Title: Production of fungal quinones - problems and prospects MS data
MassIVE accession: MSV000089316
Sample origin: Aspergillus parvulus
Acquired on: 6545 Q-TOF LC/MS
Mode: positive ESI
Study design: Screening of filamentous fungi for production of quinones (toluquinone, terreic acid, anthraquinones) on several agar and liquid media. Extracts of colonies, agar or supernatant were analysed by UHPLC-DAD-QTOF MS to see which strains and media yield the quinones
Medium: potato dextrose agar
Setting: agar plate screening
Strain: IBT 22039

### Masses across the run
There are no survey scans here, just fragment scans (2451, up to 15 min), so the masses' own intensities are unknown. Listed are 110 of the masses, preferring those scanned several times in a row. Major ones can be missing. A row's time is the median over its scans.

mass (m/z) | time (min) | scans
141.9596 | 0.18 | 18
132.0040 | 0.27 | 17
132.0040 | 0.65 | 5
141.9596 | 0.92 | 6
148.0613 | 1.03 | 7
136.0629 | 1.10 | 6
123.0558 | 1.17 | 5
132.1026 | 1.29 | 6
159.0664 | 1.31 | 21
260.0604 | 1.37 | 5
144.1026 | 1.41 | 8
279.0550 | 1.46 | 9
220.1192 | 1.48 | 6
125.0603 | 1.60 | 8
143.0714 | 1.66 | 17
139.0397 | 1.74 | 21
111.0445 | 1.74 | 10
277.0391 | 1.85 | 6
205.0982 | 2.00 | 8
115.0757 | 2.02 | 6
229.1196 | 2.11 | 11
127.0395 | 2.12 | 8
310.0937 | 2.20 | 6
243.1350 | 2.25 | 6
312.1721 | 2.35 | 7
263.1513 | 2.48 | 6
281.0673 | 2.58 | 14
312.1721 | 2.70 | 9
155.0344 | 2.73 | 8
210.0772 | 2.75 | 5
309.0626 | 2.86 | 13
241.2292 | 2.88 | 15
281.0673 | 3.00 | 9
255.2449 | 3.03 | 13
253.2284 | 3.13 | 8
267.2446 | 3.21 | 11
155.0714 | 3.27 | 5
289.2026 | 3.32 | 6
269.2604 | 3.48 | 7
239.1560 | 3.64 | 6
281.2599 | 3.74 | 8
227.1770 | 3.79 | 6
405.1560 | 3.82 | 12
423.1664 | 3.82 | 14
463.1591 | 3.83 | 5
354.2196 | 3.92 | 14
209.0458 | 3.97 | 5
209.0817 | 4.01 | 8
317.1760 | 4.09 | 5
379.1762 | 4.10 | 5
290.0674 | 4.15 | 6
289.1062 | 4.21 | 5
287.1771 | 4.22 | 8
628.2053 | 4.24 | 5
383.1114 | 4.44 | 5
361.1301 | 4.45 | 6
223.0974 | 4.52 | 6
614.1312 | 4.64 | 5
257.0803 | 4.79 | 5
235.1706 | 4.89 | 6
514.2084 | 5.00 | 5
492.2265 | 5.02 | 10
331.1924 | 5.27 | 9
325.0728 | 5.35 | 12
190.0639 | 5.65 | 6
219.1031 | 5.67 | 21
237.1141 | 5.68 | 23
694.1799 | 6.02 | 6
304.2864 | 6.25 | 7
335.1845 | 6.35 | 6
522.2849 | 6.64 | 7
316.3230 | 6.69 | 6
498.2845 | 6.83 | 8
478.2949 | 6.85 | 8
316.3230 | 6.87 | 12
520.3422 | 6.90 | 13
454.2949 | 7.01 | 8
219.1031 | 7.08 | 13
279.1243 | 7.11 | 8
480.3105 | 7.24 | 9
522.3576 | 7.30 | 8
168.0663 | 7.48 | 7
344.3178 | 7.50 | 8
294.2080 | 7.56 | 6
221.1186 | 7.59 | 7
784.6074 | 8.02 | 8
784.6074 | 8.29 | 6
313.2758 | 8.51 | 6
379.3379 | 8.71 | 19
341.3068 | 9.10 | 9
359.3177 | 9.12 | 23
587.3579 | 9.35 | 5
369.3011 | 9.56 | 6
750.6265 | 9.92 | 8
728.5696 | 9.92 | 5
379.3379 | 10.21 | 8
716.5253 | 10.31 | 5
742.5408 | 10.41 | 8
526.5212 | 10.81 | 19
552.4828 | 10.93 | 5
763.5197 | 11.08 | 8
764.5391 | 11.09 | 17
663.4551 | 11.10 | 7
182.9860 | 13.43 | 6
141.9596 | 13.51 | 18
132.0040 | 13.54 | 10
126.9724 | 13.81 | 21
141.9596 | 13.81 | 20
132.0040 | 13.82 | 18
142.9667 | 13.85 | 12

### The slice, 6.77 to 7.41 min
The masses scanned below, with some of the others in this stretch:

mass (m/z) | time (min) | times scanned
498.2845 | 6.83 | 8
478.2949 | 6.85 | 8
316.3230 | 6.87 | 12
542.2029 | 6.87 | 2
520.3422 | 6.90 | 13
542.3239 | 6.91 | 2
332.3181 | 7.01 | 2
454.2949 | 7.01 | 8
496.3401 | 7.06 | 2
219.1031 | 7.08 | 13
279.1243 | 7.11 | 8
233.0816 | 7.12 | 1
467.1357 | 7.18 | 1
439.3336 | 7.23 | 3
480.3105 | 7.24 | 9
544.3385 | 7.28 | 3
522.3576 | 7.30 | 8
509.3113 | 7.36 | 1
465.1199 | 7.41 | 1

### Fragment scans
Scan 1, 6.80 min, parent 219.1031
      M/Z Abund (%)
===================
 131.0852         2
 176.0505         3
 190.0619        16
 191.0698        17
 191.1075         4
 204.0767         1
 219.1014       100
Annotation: Composition C13H15O3+; not identified further. (p = 0.99).
Peaks:
131.0852: C10H11+ (loss of C3H4O3)
190.0619: C11H10O3+•
191.0698: C11H11O3+ (loss of C2H4)
219.1014: precursor

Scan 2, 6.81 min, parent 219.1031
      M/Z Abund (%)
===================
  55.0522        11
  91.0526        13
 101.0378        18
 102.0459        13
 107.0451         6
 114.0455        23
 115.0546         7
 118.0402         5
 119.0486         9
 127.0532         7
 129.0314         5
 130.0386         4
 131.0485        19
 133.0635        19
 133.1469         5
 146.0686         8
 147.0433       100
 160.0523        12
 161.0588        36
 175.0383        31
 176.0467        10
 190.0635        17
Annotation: Likely formula C13H14O3 ([M+H]+, ion C13H15O3+). (p = 0.95).
Peaks:
91.0526: C7H7+ (loss of C6H8O3)
101.0378: C8H5+ (loss of C5H10O3)
102.0459: C8H6+•
114.0455: C9H6+•
119.0486: C8H7O+ (loss of C5H8O2)
127.0532: C10H7+ (loss of C3H8O3)
131.0485: C9H7O+ (loss of C4H8O2)
133.0635: C9H9O+ (loss of C4H6O2)
147.0433: C9H7O2+ (loss of C4H8O)
161.0588: C10H9O2+ (loss of C3H6O)
175.0383: C10H7O3+ (loss of C3H8)

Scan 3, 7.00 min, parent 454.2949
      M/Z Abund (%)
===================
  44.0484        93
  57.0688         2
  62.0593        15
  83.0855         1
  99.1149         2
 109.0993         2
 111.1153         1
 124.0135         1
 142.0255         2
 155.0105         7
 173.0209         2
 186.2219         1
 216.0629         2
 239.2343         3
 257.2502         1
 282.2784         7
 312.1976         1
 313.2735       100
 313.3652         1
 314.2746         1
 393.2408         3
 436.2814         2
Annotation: lysophosphatidylethanolamine; LPE 16:0; C21H44NO7P; [M+H]+. Branching and the place of the chain on the backbone are not determined.
Peaks:
44.0484: C2H6N+
62.0593: C2H8NO+
282.2784: C18H36NO+ (loss of C3H9O6P)

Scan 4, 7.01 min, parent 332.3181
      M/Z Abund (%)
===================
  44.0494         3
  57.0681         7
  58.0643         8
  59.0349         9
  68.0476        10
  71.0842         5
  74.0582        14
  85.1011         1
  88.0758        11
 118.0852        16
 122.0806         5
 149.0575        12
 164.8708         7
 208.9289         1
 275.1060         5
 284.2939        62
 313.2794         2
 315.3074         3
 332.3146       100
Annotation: Best ion formula, uncertain: C19H42NO3+. (p = 0.59).
Peaks:
44.0494: C2H6N+
58.0643: C3H8N+
71.0842: C5H11+
88.0758: C4H10NO+
118.0852: C5H12NO2+
122.0806: C4H12NO3+
284.2939: C18H38NO+ (loss of CH4O2)
332.3146: precursor

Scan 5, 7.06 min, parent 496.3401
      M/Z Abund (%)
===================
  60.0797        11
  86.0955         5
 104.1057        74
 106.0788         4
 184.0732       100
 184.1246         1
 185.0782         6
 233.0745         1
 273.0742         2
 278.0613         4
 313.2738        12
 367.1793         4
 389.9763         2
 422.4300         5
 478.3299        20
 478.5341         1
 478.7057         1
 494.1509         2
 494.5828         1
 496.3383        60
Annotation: lysophosphatidylcholine; LPC 16:0; C24H50NO7P; [M+H]+.
Peaks:
60.0797: C3H10N+
86.0955: C5H12N+
104.1057: C5H14NO+
313.2738: C22H35N+•
496.3383: precursor

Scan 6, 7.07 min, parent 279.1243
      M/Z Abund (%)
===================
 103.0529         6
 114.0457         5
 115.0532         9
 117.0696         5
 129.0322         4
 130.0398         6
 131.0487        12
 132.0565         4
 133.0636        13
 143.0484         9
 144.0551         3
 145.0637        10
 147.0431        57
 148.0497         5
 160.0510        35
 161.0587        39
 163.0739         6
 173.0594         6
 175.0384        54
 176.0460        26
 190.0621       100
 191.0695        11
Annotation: Likely formula C15H18O5 ([M+H]+, ion C15H19O5+). (p = 0.94).
Peaks:
103.0529: C8H7+ (loss of C7H12O5)
115.0532: C9H7+ (loss of C6H12O5)
117.0696: C9H9+ (loss of C6H10O5)
131.0487: C9H7O+ (loss of C6H12O4)
133.0636: C9H9O+ (loss of C6H10O4)
143.0484: C10H7O+ (loss of C5H12O4)
145.0637: C10H9O+ (loss of C5H10O4)
147.0431: C9H7O2+ (loss of C6H12O3)
160.0510: C10H8O2+•
161.0587: C10H9O2+ (loss of C5H10O3)
163.0739: C10H11O2+ (loss of C5H8O3)
173.0594: C11H9O2+ (loss of C4H10O3)
175.0384: C10H7O3+ (loss of C5H12O2)
176.0460: C10H8O3+•
190.0621: C11H10O3+•
191.0695: C11H11O3+ (loss of C4H8O2)

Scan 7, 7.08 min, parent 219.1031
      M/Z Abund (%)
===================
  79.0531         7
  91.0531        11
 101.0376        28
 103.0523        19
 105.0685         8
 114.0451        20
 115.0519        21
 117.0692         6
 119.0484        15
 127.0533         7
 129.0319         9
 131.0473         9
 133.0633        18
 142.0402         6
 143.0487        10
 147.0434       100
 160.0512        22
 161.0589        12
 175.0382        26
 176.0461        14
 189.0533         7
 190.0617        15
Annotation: Likely formula C13H14O3 ([M+H]+, ion C13H15O3+). (p = 0.96).
Peaks:
79.0531: C6H7+ (loss of C7H8O3)
91.0531: C7H7+ (loss of C6H8O3)
101.0376: C8H5+ (loss of C5H10O3)
105.0685: C8H9+ (loss of C5H6O3)
114.0451: C9H6+•
117.0692: C9H9+ (loss of C4H6O3)
119.0484: C8H7O+ (loss of C5H8O2)
127.0533: C10H7+ (loss of C3H8O3)
129.0319: C9H5O+ (loss of C4H10O2)
131.0473: C9H7O+ (loss of C4H8O2)
133.0633: C9H9O+ (loss of C4H6O2)
143.0487: C10H7O+ (loss of C3H8O2)
147.0434: C9H7O2+ (loss of C4H8O)
160.0512: C10H8O2+•
161.0589: C10H9O2+ (loss of C3H6O)
175.0382: C10H7O3+ (loss of C3H8)
176.0461: C10H8O3+•
189.0533: C11H9O3+ (loss of C2H6)
190.0617: C11H10O3+•

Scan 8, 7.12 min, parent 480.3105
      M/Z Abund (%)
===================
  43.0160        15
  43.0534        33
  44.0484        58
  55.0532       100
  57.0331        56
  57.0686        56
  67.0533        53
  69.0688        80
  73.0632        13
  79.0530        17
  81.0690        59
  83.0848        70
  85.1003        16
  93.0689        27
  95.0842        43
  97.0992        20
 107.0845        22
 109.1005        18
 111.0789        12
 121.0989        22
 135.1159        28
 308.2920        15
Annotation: Likely the lipid LPE 18:1 (C23H46NO7P, [M+H]+). (p = 0.85).
Peaks:
43.0534: C3H7+
44.0484: C2H6N+
55.0532: C4H7+
57.0331: C3H5O+
57.0686: C4H9+
67.0533: C5H7+
69.0688: C5H9+
79.0530: C6H7+
81.0690: C6H9+
83.0848: C6H11+
85.1003: C6H13+
93.0689: C7H9+
95.0842: C7H11+
107.0845: C8H11+
109.1005: C8H13+
111.0789: C7H11O+
135.1159: C10H15+
308.2920: C20H38NO+ (loss of C3H9O6P)

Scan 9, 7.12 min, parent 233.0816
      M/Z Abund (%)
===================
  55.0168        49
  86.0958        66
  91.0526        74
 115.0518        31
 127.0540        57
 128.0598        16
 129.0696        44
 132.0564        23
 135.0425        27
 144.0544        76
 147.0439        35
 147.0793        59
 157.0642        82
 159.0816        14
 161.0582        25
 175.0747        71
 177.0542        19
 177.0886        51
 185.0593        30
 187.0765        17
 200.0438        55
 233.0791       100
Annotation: Neutral losses: C3H2O3 to 147.0793. Small ions: 129.0696 C10H9+, 127.0540 C10H7+, 55.0168 C3H3O+. No confident formula. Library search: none.

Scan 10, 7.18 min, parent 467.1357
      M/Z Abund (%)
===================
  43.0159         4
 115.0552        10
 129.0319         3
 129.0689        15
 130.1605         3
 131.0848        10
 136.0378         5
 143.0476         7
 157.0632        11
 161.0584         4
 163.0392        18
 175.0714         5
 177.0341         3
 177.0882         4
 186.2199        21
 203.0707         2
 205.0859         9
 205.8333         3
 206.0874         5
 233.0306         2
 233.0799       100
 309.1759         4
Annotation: Small ions: 131.0848 C10H11+, 129.0689 C10H9+. No confident formula. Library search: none.

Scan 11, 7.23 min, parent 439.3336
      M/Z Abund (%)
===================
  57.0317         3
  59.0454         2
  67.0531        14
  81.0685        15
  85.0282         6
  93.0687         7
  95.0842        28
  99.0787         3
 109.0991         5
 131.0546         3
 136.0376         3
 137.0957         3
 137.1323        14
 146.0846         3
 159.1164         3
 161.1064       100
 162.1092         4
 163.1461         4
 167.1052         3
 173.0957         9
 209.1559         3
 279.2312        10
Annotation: Best ion formula, uncertain: C28H43N2O2+. (p = 0.50).
Peaks:
67.0531: C5H7+
81.0685: C6H9+
85.0282: C4H5O2+
93.0687: C7H9+
95.0842: C7H11+
137.1323: C10H17+
161.1064: C10H13N2+
163.1461: C12H19+
173.0957: C12H13O+
279.2312: C18H31O2+ (loss of C10H12N2)

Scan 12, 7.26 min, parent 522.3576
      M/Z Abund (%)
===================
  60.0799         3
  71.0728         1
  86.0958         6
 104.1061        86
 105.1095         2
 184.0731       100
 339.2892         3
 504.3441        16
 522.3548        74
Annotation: lysophosphatidylcholine; LPC 18:1; C26H52NO7P; [M+H]+. The chain is known only by its carbons and double bonds.
Peaks:
86.0958: C5H12N+
104.1061: C5H14NO+
184.0731: C5H15NO4P+
504.3441: C26H51NO6P+ (loss of H2O)
522.3548: precursor

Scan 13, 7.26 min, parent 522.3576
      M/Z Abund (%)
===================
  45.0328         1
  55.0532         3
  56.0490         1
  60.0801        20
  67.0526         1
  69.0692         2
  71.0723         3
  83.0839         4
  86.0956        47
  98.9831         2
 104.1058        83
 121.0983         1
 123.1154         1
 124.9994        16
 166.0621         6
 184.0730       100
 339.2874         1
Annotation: Fragments are those of a lysophosphatidylcholine. Mass fits LPC 18:1, C26H52NO7P, as [M+H]+. Double-bond position and branching are not determined.
Peaks:
60.0801: C3H10N+
86.0956: C5H12N+
104.1058: C5H14NO+
124.9994: C2H6O4P+
166.0621: C5H13NO3P+
184.0730: C5H15NO4P+

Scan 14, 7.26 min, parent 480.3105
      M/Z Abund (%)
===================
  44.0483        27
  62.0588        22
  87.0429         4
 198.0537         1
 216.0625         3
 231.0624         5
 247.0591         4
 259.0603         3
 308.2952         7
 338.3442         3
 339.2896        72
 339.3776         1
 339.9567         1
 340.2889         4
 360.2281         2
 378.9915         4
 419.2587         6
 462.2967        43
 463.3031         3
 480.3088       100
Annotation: Fragments are those of a lysophosphatidylethanolamine. Mass fits LPE 18:1, C23H46NO7P, as [M+H]+. The chain is known only by its carbons and double bonds.
Peaks:
44.0483: C2H6N+
62.0588: C2H8NO+
87.0429: C4H7O2+
216.0625: C5H15NO6P+
462.2967: C23H45NO6P+ (loss of H2O)
480.3088: precursor

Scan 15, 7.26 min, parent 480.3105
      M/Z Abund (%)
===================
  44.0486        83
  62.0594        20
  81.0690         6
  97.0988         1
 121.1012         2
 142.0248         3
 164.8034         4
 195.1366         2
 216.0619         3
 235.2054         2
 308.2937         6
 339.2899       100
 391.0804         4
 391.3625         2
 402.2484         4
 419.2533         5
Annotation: Lipid: LPE 18:1 (C23H46NO7P, [M+H]+). The chain is known only by its carbons and double bonds.
Peaks:
44.0486: C2H6N+
62.0594: C2H8NO+
81.0690: C6H9+
308.2937: C20H38NO+ (loss of C3H9O6P)
419.2533: C21H40O6P+ (loss of C2H7NO)

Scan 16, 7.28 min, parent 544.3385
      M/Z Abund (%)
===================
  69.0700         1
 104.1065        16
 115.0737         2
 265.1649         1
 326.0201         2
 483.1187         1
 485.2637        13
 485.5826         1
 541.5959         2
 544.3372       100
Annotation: Elutes with scan 12, and the two masses fit one molecule, C26H52NO7P, as [M+H]+ there and [M+Na]+ here. That would make the ion C26H52NNaO7P+.
Peaks:
69.0700: C5H9+
104.1065: C5H14NO+
115.0737: C6H11O2+
544.3372: precursor

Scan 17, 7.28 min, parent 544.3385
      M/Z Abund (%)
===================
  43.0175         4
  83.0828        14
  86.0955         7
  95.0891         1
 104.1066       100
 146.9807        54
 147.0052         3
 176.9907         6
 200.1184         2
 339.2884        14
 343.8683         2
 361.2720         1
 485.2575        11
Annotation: Elutes with scan 12, and the two masses fit one molecule, C26H52NO7P, as [M+H]+ there and [M+Na]+ here. Lipid LPC 18:1 (C26H52NO7P, [M+Na]+), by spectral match.
Peaks:
86.0955: C5H12N+
104.1066: C5H14NO+
146.9807: C2H5NaO4P+
339.2884: C21H39O3+
485.2575: C23H43NaO7P+ (loss of C3H9N)

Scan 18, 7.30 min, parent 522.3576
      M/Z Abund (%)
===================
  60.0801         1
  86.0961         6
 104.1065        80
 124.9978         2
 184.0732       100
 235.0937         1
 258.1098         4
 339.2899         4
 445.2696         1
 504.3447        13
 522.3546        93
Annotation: [M+H]+ of LPC 18:1, C26H52NO7P (rule-based lipid annotation). Double-bond position and branching are not determined.
Peaks:
86.0961: C5H12N+
104.1065: C5H14NO+
184.0732: C5H15NO4P+
522.3546: precursor

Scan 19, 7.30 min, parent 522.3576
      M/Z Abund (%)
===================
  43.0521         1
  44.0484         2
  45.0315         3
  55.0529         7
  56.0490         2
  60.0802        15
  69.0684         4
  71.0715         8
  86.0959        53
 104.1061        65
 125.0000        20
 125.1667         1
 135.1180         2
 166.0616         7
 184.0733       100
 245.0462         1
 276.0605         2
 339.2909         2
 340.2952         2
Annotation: Lipid: LPC 18:1 (C26H52NO7P, [M+H]+).
Peaks:
55.0529: C4H7+
60.0802: C3H10N+
86.0959: C5H12N+
104.1061: C5H14NO+
166.0616: C5H13NO3P+

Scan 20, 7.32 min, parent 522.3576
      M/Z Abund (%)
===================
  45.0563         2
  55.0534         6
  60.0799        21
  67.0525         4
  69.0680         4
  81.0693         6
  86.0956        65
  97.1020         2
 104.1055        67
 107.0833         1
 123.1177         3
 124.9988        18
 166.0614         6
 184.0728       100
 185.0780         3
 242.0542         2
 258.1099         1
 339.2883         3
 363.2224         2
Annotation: Lipid: LPC 18:1 (C26H52NO7P, [M+H]+). The chain is known only by its carbons and double bonds.
Peaks:
55.0534: C4H7+
60.0799: C3H10N+
81.0693: C6H9+
86.0956: C5H12N+
104.1055: C5H14NO+
124.9988: C2H6O4P+
166.0614: C5H13NO3P+
184.0728: C5H15NO4P+

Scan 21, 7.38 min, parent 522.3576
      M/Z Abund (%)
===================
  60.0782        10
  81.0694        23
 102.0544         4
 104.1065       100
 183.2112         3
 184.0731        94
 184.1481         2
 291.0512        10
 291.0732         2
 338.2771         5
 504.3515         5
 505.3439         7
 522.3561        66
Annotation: [M+H]+ of LPC 18:1, C26H52NO7P (rule-based lipid annotation). The chain is known only by its carbons and double bonds.
Peaks:
81.0694: C6H9+
104.1065: C5H14NO+
184.0731: C5H15NO4P+
522.3561: precursor

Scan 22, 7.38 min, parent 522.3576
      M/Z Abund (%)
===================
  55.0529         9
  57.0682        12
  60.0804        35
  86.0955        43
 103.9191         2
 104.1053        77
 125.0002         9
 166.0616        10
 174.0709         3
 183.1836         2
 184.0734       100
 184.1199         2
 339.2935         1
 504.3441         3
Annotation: LPC 18:1, C26H52NO7P, [M+H]+; lysophosphatidylcholine by its class-specific fragments.
Peaks:
55.0529: C4H7+
60.0804: C3H10N+
86.0955: C5H12N+
104.1053: C5H14NO+
166.0616: C5H13NO3P+

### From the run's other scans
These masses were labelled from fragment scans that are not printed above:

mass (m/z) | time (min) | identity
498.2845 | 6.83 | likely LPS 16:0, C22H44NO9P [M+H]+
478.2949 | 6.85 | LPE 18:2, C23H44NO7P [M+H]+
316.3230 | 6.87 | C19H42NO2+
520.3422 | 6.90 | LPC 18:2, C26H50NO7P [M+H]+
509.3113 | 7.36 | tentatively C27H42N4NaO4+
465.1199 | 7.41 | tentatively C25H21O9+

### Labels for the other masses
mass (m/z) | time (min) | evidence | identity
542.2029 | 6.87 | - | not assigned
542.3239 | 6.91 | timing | probably [M+Na]+ of the molecule that gives 520.3422 (LPC 18:2)
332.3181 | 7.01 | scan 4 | tentatively C19H42NO3+
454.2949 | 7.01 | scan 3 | LPE 16:0, C21H44NO7P [M+H]+
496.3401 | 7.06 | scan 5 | LPC 16:0, C24H50NO7P [M+H]+
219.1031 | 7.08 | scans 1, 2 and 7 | probably C13H14O3 [M+H]+
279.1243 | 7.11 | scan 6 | probably C15H18O5 [M+H]+
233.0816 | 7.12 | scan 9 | not assigned
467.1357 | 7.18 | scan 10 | not assigned
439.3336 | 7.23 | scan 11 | tentatively C28H43N2O2+
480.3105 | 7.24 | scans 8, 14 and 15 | likely LPE 18:1, C23H46NO7P [M+H]+
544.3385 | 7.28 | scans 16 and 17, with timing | probably [M+Na]+ of the molecule that gives 522.3576 (LPC 18:1)
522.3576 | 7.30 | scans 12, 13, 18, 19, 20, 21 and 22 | LPC 18:1, C26H52NO7P [M+H]+

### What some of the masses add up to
- At 6.90 min, 2 masses probably come from one molecule, LPC 18:2 (C26H50NO7P): 520.3422 [M+H]+ and 542.3239 [M+Na]+.
- At 7.30 min, 2 masses probably come from one molecule, LPC 18:1 (C26H52NO7P): 522.3576 [M+H]+ and 544.3385 [M+Na]+.